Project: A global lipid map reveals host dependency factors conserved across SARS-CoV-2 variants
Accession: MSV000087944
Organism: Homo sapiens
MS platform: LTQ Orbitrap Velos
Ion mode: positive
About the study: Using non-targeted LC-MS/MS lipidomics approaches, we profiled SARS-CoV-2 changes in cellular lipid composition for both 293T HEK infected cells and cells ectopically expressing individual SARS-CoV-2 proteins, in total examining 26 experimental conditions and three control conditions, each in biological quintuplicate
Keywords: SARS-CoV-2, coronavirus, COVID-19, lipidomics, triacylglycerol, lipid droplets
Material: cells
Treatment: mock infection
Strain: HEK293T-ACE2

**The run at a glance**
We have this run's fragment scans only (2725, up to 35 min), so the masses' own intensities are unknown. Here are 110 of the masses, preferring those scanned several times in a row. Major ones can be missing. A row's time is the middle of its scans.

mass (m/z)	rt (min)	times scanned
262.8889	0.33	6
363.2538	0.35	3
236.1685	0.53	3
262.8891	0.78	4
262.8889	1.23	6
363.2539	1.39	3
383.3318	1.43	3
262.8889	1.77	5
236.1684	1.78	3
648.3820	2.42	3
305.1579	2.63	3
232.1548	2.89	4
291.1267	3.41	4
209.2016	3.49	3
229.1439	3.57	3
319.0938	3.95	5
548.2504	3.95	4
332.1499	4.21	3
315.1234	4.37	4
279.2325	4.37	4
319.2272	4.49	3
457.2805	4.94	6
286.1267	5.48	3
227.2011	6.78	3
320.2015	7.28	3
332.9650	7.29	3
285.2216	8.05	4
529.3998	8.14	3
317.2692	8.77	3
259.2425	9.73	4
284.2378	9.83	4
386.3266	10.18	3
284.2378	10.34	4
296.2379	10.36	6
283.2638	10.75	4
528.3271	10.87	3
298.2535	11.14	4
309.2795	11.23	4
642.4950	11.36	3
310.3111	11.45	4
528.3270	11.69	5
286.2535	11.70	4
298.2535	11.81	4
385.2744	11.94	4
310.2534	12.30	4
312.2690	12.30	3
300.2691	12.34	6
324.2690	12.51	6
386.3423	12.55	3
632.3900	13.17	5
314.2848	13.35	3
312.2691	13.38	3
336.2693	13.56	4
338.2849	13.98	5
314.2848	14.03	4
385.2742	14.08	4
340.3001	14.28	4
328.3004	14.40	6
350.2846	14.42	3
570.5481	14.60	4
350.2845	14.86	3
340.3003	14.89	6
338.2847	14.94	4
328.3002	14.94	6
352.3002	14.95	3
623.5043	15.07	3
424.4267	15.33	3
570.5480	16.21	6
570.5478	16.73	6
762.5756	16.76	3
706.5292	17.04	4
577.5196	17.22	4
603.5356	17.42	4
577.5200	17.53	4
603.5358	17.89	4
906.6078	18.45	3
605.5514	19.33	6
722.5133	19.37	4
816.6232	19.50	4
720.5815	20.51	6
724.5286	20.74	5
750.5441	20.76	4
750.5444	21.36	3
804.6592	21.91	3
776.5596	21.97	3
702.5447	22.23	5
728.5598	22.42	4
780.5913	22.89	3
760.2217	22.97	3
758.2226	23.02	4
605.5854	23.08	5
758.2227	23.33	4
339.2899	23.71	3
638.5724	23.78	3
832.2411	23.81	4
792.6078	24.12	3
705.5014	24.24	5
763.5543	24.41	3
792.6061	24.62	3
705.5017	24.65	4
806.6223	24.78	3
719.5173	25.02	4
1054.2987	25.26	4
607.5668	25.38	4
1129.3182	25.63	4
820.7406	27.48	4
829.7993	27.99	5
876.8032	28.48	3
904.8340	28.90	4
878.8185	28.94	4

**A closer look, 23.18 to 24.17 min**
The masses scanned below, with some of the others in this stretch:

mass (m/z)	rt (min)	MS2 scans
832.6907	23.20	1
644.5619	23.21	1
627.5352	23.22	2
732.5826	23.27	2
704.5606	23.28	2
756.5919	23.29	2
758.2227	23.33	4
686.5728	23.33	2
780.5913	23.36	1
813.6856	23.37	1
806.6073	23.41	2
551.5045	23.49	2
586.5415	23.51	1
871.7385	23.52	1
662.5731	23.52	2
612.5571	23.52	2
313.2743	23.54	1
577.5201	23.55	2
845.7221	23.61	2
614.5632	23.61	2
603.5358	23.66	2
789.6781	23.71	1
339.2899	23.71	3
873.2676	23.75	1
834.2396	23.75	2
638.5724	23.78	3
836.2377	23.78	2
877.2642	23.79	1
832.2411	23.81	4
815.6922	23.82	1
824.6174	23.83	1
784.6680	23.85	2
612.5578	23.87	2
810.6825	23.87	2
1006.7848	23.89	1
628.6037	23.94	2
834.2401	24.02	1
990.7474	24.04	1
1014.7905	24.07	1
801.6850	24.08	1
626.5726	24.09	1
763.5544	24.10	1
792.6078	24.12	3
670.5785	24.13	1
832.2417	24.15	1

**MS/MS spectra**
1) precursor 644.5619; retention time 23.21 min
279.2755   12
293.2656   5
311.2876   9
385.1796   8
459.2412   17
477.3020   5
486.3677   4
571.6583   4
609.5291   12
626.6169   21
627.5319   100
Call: The ion is C41H74NO4+. Another ion of the same compound would help confirm this.

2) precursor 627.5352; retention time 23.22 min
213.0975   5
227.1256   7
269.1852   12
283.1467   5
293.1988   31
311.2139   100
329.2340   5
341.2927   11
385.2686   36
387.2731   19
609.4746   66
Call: The ion is C41H71O4+. A better scan would help confirm this. Much of the strong signal is not assigned to this ion.

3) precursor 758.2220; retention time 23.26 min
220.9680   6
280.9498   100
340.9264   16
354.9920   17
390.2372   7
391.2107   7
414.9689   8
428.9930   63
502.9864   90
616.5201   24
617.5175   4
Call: Likely siloxane background ion. A better scan would help confirm this. (p = 0.93)

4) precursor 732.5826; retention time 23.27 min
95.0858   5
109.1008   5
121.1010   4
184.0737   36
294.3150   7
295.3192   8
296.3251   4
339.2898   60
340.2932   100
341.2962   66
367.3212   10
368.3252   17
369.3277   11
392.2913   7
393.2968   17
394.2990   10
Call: Best ion formula, uncertain: C41H81NO7P+. The selected precursor is its M+2 isotope peak.

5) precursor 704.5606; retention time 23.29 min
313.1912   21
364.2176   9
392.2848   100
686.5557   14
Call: The ion is C39H79NO7P+. A better scan would help confirm this. Much of the strong signal is not assigned to this ion.

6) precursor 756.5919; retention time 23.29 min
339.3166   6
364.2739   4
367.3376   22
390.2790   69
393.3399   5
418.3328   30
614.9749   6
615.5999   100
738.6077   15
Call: Best ion formula, uncertain: C43H83NO7P+. (p = 0.80). Likely class: Glycerophospholipids.
Fragment ions: 367.3376: C27H43+; 418.3328: C26H44NO3+

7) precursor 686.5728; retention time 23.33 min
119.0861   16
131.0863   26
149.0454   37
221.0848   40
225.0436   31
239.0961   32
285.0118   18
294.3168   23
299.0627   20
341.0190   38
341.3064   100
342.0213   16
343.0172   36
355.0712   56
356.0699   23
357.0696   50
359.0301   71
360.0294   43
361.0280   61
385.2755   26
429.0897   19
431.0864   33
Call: The ion is C43H76NO5+.

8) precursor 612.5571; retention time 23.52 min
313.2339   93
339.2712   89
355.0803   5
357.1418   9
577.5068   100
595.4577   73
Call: Best ion formula, uncertain: C37H74NO5+. Much of the strong signal is not assigned to this ion.

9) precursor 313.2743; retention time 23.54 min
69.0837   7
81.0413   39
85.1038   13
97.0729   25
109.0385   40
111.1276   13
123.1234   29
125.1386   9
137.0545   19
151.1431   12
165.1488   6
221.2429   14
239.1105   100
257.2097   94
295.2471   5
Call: Best ion formula, uncertain: C19H37O3+. A better scan would help confirm this. Much of the strong signal is not assigned to this ion.

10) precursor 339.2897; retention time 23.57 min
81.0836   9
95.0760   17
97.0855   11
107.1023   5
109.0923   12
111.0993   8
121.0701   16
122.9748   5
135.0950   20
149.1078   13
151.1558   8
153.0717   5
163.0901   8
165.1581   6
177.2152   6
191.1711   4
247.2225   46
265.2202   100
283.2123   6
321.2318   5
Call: Best ion formula, uncertain: C21H39O3+. A better scan would help confirm this. Much of the strong signal is not assigned to this ion.

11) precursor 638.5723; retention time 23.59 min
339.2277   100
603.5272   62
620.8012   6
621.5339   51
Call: The ion is C39H76NO5+. A better scan would help confirm this.

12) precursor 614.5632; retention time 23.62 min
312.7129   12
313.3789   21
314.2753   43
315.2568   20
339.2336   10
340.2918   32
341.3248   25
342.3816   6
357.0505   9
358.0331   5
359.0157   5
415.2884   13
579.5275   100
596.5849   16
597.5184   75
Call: Best ion formula, uncertain: C37H74NO5+. The selected precursor is its M+2 isotope peak.

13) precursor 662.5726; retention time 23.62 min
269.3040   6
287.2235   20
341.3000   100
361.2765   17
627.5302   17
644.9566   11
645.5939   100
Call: Best ion formula, uncertain: C41H76NO5+. Much of the strong signal is not assigned to this ion.

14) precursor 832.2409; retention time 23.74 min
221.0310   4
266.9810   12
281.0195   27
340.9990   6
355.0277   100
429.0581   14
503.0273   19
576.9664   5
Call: Likely siloxane background ion. A better scan would help confirm this. (p = 0.93)

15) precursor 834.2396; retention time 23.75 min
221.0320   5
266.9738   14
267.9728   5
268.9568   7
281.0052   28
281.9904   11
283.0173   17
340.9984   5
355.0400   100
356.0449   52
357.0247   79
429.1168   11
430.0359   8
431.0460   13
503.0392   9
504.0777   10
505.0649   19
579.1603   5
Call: Likely siloxane background ion. A better scan would help confirm this. (p = 0.93)

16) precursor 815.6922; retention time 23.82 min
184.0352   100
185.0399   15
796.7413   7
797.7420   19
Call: Best ion formula, uncertain: C47H94N2O6P+. The selected precursor is its M+2 isotope peak.

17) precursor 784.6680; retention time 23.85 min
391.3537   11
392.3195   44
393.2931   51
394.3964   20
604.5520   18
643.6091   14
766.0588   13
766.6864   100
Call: The ion is C46H90NO8+. A better scan would help confirm this. Much of the strong signal is not assigned to this ion.

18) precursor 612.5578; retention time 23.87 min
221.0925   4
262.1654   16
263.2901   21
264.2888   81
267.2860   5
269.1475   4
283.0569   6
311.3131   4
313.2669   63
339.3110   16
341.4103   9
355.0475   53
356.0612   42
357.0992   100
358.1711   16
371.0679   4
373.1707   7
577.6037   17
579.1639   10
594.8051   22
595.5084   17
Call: Best ion formula, uncertain: C37H74NO5+. A better scan would help confirm this. Much of the strong signal is not assigned to this ion.

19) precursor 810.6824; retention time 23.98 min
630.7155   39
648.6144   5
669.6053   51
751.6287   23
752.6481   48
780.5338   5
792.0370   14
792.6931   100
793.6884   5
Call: Best ion formula, uncertain: C48H92NO8+. Much of the strong signal is not assigned to this ion.

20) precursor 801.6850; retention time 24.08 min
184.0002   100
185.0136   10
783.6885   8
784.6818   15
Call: Best ion formula, uncertain: C46H94N2O6P+. (p = 0.53).
Fragment ions: 184.0002: C3H7NO6P+

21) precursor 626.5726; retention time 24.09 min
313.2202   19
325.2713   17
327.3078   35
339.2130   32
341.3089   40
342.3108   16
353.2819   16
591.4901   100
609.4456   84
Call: Best ion formula, uncertain: C38H76NO5+. Much of the strong signal is not assigned to this ion.

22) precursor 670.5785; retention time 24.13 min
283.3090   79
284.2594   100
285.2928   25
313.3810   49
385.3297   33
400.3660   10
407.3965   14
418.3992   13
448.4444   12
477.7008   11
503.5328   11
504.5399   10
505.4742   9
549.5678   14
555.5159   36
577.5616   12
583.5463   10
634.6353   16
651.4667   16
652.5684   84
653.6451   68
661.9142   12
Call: Best ion formula, uncertain: C43H76NO4+.

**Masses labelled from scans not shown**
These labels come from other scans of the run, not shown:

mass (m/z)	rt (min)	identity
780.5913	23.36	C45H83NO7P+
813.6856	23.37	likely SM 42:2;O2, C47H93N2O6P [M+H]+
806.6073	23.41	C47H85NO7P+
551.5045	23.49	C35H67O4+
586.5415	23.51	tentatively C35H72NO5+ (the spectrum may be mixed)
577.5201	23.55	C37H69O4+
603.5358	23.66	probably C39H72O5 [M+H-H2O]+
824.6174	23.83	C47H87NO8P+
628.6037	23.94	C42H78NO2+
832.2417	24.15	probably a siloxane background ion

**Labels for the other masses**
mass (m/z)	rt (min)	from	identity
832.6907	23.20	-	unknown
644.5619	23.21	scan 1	probably C41H74NO4+
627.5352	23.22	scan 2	probably C41H71O4+ (the spectrum may be mixed)
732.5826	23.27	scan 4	perhaps an isotope peak of C41H81NO7P+
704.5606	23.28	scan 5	probably C39H79NO7P+ (the spectrum may be mixed)
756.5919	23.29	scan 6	tentatively C43H83NO7P+
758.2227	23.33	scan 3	probably a siloxane background ion
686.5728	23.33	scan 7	probably C43H76NO5+
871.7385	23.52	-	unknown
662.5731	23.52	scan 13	tentatively C41H76NO5+ (the spectrum may be mixed)
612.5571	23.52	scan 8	tentatively C37H74NO5+ (the spectrum may be mixed)
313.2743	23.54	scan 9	tentatively C19H37O3+ (the spectrum may be mixed)
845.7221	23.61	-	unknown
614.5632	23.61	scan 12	perhaps an isotope peak of C37H74NO5+
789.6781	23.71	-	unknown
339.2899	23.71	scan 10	tentatively C21H39O3+ (the spectrum may be mixed)
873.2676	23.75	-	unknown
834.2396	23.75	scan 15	probably a siloxane background ion
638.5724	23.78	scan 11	probably C39H76NO5+
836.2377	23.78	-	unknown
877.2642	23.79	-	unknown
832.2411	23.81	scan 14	probably a siloxane background ion
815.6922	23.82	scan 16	perhaps an isotope peak of C47H94N2O6P+
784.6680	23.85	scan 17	probably C46H90NO8+ (the spectrum may be mixed)
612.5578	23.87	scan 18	tentatively C37H74NO5+ (the spectrum may be mixed)
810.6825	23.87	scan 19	tentatively C48H92NO8+ (the spectrum may be mixed)
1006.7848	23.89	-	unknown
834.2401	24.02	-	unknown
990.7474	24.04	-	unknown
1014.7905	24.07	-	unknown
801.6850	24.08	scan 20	tentatively C46H94N2O6P+
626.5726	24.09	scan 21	tentatively C38H76NO5+ (the spectrum may be mixed)
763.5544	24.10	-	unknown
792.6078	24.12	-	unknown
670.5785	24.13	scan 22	tentatively C43H76NO4+